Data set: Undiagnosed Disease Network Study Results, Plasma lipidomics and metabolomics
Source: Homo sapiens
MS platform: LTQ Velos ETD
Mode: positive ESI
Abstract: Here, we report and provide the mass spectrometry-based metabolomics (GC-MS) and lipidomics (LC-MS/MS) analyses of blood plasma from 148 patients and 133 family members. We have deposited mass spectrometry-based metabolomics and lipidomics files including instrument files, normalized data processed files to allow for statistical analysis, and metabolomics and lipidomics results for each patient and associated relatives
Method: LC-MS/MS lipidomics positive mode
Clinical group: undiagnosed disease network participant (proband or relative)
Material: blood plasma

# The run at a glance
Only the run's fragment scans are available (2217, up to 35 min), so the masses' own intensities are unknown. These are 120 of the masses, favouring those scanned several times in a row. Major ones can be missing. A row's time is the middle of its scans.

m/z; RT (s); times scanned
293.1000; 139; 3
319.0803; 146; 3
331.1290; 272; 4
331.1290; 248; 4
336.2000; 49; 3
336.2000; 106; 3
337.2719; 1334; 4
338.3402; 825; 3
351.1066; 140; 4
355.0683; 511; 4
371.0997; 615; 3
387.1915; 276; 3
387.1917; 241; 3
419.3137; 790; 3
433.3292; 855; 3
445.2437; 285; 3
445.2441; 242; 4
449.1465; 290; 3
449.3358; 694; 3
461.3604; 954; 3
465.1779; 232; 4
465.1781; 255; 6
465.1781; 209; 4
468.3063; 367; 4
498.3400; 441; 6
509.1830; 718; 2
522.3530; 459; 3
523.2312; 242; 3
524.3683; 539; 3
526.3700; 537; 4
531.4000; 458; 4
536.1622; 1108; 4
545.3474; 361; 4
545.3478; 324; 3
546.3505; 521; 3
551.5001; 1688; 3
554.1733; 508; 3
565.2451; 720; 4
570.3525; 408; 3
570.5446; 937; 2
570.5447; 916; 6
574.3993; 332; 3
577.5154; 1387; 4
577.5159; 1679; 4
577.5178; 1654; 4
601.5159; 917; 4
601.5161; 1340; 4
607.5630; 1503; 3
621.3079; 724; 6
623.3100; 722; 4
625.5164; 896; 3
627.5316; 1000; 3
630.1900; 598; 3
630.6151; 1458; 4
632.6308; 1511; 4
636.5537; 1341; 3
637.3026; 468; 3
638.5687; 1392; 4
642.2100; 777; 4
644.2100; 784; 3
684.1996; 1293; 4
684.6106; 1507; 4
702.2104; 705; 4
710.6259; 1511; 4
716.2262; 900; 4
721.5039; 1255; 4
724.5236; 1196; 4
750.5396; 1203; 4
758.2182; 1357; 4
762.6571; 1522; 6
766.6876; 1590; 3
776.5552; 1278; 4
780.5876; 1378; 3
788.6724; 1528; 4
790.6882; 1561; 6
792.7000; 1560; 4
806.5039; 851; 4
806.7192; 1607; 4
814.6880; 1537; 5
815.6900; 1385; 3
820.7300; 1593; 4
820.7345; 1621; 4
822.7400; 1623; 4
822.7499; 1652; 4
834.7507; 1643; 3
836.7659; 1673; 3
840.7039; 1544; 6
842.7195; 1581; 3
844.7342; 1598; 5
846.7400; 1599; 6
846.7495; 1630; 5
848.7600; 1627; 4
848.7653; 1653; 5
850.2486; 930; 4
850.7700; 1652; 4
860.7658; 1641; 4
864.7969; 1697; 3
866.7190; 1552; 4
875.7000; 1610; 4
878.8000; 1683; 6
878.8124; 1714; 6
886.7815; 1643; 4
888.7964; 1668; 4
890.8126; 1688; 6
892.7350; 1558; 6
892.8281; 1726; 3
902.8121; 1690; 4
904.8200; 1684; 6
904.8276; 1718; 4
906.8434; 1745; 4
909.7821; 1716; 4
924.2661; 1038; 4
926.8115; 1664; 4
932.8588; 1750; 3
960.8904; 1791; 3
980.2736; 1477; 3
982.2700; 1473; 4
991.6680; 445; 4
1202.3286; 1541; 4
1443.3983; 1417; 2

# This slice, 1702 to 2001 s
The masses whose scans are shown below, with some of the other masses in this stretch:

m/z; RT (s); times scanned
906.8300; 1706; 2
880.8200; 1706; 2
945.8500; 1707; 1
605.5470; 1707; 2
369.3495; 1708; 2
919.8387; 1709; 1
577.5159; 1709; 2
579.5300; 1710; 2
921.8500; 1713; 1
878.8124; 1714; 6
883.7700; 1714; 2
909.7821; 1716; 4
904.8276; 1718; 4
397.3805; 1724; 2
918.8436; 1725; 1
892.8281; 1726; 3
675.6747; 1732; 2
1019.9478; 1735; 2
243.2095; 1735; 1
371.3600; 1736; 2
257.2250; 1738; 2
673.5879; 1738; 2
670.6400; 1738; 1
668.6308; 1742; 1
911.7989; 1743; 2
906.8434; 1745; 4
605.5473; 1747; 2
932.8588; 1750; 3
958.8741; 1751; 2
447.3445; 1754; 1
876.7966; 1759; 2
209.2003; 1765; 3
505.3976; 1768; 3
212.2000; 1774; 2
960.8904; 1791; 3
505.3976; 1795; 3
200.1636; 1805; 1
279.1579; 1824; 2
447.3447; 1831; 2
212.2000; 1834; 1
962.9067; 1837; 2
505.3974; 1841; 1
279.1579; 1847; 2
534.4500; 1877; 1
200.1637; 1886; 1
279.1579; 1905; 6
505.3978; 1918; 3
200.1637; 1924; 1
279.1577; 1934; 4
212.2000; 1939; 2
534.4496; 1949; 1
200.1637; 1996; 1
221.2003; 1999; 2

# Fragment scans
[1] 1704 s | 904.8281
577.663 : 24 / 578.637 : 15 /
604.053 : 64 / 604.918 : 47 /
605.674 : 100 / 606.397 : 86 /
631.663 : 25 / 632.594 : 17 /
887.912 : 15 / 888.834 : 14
Tentative composition C57H110NO6+. Some main peaks are unassigned, so the spectrum may be mixed.

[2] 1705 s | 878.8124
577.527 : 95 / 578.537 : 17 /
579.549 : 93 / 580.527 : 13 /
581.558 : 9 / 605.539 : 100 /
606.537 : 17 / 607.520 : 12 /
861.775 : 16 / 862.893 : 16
The ion is C55H108NO6+.

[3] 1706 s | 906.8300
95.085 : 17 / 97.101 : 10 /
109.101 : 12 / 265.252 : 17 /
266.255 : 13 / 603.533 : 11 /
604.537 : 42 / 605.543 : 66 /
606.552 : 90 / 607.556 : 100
Fragments with one fitting formula: 109.101 C8H13+, 97.101 C7H13+, 95.085 C7H11+.

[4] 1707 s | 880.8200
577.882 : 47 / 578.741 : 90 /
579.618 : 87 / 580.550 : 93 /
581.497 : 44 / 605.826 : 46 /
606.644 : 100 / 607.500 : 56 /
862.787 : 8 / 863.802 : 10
Tentative composition C55H108NO6+. What was isolated is the M+2 isotope of that ion.

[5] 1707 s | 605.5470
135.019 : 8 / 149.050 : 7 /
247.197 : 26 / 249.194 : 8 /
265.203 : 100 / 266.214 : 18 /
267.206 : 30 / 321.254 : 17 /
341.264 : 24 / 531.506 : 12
The ion is C39H73O4+. This scan alone may not settle the call. Some main peaks are unassigned, so the spectrum may be mixed.

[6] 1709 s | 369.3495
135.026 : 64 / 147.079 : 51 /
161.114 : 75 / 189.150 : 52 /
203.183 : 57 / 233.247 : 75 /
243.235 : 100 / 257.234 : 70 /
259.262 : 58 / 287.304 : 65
Tentative composition C27H45+. This scan alone may not settle the call. Some main peaks are unassigned, so the spectrum may be mixed.

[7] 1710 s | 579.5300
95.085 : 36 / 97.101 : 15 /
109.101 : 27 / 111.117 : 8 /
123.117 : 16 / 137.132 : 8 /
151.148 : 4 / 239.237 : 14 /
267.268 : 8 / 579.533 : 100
Tentative composition C37H71O4+.
Peak formulas, by exact mass: 95.085 = C7H11+; 97.101 = C7H13+; 109.101 = C8H13+; 111.117 = C8H15+; 123.117 = C9H15+; 137.132 = C10H17+; 151.148 = C11H19+; 239.237 = C16H31O+; 267.268 = C18H35O+; 579.533 = C37H71O4+ (precursor)

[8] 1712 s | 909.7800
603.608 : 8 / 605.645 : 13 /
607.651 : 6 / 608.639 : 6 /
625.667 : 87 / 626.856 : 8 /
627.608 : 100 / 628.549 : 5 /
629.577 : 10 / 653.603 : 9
The ion is C57H106NaO6+. This scan alone may not settle the call.

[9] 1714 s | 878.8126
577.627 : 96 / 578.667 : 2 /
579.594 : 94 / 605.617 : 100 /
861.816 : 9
Tentative composition C55H108NO6+. Estimated probability 0.80.
Peak formulas, by exact mass: 577.627 = C40H81O+

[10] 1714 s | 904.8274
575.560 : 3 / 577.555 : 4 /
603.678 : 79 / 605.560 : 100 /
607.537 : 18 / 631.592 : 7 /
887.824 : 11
Tentative composition C57H110NO6+.

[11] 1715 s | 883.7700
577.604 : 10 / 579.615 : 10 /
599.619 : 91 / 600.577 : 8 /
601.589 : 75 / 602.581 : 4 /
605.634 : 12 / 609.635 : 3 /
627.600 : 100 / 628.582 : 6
The ion is C55H104NaO6+. This scan alone may not settle the call.

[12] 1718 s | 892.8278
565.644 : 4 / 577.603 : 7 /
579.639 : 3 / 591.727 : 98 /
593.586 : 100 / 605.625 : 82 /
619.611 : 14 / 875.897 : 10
Tentative composition C56H110NO6+.

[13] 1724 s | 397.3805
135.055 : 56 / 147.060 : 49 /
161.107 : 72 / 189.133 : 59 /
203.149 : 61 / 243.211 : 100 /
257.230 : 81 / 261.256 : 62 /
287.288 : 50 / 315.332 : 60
Tentative composition C29H49+. Some main peaks are unassigned, so the spectrum may be mixed.

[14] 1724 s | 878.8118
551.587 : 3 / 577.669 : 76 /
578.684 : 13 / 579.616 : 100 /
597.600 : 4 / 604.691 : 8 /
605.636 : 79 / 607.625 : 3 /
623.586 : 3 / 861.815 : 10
The ion is C55H108NO6+. This scan alone may not settle the call.

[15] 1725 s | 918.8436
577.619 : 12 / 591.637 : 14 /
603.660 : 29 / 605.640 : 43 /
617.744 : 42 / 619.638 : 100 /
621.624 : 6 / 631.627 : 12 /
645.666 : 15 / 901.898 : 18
Tentative composition C58H112NO6+.

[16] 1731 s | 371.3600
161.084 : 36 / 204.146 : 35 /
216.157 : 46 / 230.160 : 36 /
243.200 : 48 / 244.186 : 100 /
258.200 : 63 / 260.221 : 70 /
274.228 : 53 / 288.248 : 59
Unknown.

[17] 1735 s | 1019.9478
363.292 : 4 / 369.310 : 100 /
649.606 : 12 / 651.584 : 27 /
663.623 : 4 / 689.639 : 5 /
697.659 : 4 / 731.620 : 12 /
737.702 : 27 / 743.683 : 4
Tentative composition C72H123O2+. This scan alone may not settle the call. Some main peaks are unassigned, so the spectrum may be mixed.

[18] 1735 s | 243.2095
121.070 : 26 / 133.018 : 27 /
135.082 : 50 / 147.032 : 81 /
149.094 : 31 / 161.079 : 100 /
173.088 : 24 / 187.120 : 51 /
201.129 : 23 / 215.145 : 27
The ion is C18H27+. This scan alone may not settle the call. Some main peaks are unassigned, so the spectrum may be mixed.

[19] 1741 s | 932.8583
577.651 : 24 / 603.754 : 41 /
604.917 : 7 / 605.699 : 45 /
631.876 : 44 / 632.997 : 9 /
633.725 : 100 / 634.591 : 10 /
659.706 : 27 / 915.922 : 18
Tentative composition C59H114NO6+. Estimated probability 0.82.
Peak formulas, by exact mass: 633.725 = C45H93+; 659.706 = C46H91O+

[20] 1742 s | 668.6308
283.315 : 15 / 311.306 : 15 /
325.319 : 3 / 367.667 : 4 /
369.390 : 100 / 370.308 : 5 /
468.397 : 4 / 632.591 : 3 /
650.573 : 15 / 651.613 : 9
The ion is C45H82NO2+. This scan alone may not settle the call. Some main peaks are unassigned, so the spectrum may be mixed.

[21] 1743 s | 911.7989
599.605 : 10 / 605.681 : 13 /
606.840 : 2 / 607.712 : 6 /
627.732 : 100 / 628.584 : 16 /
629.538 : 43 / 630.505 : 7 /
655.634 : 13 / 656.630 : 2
The ion is C57H108NaO6+. This scan alone may not settle the call.

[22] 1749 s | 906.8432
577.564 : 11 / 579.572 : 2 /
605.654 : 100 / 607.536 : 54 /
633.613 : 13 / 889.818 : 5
Tentative composition C57H112NO6+. This scan alone may not settle the call.

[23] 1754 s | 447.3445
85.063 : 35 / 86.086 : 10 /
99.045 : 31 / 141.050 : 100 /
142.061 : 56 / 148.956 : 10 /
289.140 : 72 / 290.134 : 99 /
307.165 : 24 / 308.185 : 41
The ion is C28H47O4+. This scan alone may not settle the call. Some main peaks are unassigned, so the spectrum may be mixed.

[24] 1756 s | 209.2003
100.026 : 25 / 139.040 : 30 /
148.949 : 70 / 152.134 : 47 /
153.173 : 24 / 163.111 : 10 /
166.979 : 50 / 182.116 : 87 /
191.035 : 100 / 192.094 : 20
The ion is C13H25N2+. This scan alone may not settle the call. Some main peaks are unassigned, so the spectrum may be mixed.

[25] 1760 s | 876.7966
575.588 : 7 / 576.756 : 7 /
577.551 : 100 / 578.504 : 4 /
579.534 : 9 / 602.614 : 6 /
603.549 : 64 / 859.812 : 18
The ion is C55H106NO6+. This scan alone may not settle the call.

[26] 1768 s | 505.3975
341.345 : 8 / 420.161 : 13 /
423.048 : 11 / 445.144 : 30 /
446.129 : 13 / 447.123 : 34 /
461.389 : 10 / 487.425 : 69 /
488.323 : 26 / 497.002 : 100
Tentative composition C30H53N2O4+. This scan alone may not settle the call. Some main peaks are unassigned, so the spectrum may be mixed.

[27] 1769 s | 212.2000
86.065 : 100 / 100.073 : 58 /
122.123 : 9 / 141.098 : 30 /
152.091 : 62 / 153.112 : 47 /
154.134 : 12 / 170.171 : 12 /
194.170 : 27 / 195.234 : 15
Tentative composition C13H26NO+. This scan alone may not settle the call. Some main peaks are unassigned, so the spectrum may be mixed.

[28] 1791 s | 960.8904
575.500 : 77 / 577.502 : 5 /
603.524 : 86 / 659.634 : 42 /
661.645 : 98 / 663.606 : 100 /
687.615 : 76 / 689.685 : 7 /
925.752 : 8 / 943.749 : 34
The ion is C61H118NO6+. This scan alone may not settle the call.

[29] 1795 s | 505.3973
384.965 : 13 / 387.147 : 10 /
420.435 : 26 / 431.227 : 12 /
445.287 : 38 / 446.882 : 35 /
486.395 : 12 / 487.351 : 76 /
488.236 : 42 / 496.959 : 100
Tentative composition C30H53N2O4+. This scan alone may not settle the call. Some main peaks are unassigned, so the spectrum may be mixed.

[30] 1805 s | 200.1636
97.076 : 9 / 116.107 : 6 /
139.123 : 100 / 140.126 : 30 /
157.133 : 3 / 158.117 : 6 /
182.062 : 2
Tentative composition C11H22NO2+. This spectrum alone may not be enough to confirm it.

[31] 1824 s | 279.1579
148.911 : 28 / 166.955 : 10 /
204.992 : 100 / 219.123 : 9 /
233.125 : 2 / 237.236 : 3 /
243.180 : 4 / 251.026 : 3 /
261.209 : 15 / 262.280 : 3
The ion is C16H23O4+. This scan alone may not settle the call. Some main peaks are unassigned, so the spectrum may be mixed.

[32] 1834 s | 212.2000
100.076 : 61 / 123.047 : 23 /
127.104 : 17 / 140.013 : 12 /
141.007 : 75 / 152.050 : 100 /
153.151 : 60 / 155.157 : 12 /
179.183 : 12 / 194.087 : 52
Tentative composition C13H26NO+. Some main peaks are unassigned, so the spectrum may be mixed.

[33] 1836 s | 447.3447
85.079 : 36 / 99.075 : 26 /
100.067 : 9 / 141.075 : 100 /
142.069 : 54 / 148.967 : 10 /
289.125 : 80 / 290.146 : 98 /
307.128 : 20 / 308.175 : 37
Tentative composition C28H47O4+. This scan alone may not settle the call. Some main peaks are unassigned, so the spectrum may be mixed.

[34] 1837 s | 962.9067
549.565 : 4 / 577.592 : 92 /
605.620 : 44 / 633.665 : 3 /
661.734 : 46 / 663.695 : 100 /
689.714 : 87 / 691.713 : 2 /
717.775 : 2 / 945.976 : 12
Tentative composition C61H120NO6+. Estimated probability 0.83.
Peak formulas, by exact mass: 577.592 = C39H77O2+; 605.620 = C41H81O2+; 689.714 = C47H93O2+

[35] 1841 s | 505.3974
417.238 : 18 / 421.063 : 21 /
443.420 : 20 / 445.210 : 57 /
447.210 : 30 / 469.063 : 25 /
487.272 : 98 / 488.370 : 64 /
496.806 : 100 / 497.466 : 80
Tentative composition C30H53N2O4+. This scan alone may not settle the call. Some main peaks are unassigned, so the spectrum may be mixed.

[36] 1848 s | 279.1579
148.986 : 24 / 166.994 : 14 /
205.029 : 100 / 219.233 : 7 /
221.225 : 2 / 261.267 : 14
The ion is C16H23O4+. This scan alone may not settle the call. Some main peaks are unassigned, so the spectrum may be mixed.

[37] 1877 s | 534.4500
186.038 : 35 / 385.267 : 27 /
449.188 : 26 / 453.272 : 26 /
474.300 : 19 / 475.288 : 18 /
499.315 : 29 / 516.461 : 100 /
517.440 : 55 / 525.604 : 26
Tentative composition C33H60NO4+. This scan alone may not settle the call. Some main peaks are unassigned, so the spectrum may be mixed.

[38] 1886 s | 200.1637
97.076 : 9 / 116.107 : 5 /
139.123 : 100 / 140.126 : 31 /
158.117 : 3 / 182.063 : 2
Tentative composition C11H22NO2+. This spectrum alone may not be enough to confirm it.

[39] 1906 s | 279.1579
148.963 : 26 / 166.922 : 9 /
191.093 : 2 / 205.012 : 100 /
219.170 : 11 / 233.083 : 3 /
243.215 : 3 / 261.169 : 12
The ion is C16H23O4+. This scan alone may not settle the call. Some main peaks are unassigned, so the spectrum may be mixed.

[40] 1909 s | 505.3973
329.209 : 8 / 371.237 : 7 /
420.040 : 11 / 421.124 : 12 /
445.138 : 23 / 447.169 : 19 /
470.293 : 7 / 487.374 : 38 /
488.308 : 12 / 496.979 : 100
Tentative composition C30H53N2O4+. This scan alone may not settle the call. Some main peaks are unassigned, so the spectrum may be mixed.

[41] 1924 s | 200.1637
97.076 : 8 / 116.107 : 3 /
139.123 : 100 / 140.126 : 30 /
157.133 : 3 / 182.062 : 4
Tentative composition C11H22NO2+. This spectrum alone may not be enough to confirm it.

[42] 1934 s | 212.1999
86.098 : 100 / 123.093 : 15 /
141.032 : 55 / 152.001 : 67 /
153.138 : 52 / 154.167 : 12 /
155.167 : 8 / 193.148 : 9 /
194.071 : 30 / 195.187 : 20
Tentative composition C13H26NO+. This scan alone may not settle the call. Some main peaks are unassigned, so the spectrum may be mixed.

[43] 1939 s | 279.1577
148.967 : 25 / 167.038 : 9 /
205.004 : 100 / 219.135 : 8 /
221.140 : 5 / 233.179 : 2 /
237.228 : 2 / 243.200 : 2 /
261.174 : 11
The ion is C16H23O4+. This scan alone may not settle the call. Some main peaks are unassigned, so the spectrum may be mixed.

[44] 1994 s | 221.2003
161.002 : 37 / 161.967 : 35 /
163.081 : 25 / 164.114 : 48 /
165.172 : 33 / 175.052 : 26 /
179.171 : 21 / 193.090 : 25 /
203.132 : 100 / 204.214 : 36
Unknown.

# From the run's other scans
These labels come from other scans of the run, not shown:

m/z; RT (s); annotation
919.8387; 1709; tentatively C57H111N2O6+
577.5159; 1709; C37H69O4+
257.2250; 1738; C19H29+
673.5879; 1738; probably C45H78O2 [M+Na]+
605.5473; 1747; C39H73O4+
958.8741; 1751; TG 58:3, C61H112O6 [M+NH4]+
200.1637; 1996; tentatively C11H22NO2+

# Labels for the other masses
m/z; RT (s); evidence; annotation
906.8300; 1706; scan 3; unknown
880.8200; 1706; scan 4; perhaps an isotope peak of C55H108NO6+
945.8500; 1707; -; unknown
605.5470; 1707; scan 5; probably C39H73O4+ (the spectrum may be mixed)
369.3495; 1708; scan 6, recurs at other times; tentatively C27H45+ (the spectrum may be mixed) (perhaps background, or a peak's tail)
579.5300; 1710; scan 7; tentatively C37H71O4+
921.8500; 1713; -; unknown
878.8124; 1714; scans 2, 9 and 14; probably C55H108NO6+
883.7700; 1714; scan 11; probably C55H104NaO6+
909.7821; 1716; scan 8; probably C57H106NaO6+
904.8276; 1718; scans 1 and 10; tentatively C57H110NO6+ (the spectrum may be mixed)
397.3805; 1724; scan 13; tentatively C29H49+ (the spectrum may be mixed)
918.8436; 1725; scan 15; tentatively C58H112NO6+
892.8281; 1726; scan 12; tentatively C56H110NO6+
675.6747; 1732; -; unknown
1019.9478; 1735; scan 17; tentatively C72H123O2+ (the spectrum may be mixed)
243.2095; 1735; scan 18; probably C18H27+ (the spectrum may be mixed)
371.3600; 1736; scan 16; unknown
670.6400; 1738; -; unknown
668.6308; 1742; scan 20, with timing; probably [M+NH4]+ of the molecule that gives 673.5879 (C45H78O2)
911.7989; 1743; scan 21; probably C57H108NaO6+
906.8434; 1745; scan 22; tentatively C57H112NO6+
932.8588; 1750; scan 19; tentatively C59H114NO6+
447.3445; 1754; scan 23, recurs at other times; probably C28H47O4+ (the spectrum may be mixed) (perhaps background, or a peak's tail)
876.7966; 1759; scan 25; probably C55H106NO6+
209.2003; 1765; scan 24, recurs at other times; probably C13H25N2+ (the spectrum may be mixed) (perhaps background, or a peak's tail)
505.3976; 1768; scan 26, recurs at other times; tentatively C30H53N2O4+ (the spectrum may be mixed) (perhaps background, or a peak's tail)
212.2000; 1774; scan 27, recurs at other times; tentatively C13H26NO+ (the spectrum may be mixed) (perhaps background, or a peak's tail)
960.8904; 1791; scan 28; probably C61H118NO6+
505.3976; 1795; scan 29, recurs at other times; tentatively C30H53N2O4+ (the spectrum may be mixed) (perhaps background, or a peak's tail)
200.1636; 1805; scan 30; tentatively C11H22NO2+
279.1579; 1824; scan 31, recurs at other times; probably C16H23O4+ (the spectrum may be mixed) (perhaps background, or a peak's tail)
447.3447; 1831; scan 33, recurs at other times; tentatively C28H47O4+ (the spectrum may be mixed) (perhaps background, or a peak's tail)
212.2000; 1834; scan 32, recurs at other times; tentatively C13H26NO+ (the spectrum may be mixed) (perhaps background, or a peak's tail)
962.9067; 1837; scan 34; tentatively C61H120NO6+
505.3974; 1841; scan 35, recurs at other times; tentatively C30H53N2O4+ (the spectrum may be mixed) (perhaps background, or a peak's tail)
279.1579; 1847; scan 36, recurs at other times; probably C16H23O4+ (the spectrum may be mixed) (perhaps background, or a peak's tail)
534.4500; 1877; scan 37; tentatively C33H60NO4+ (the spectrum may be mixed)
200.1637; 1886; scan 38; tentatively C11H22NO2+
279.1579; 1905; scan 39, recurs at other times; probably C16H23O4+ (the spectrum may be mixed) (perhaps background, or a peak's tail)
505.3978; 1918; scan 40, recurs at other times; tentatively C30H53N2O4+ (the spectrum may be mixed) (perhaps background, or a peak's tail)
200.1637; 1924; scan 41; tentatively C11H22NO2+
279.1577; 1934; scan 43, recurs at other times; probably C16H23O4+ (the spectrum may be mixed) (perhaps background, or a peak's tail)
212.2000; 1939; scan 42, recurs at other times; tentatively C13H26NO+ (the spectrum may be mixed) (perhaps background, or a peak's tail)
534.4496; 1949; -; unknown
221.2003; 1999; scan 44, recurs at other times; unknown (perhaps background, or a peak's tail)

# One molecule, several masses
- At 1738 s, 2 masses probably come from one molecule, C45H78O2: 673.5879 [M+Na]+ and 668.6308 [M+NH4]+.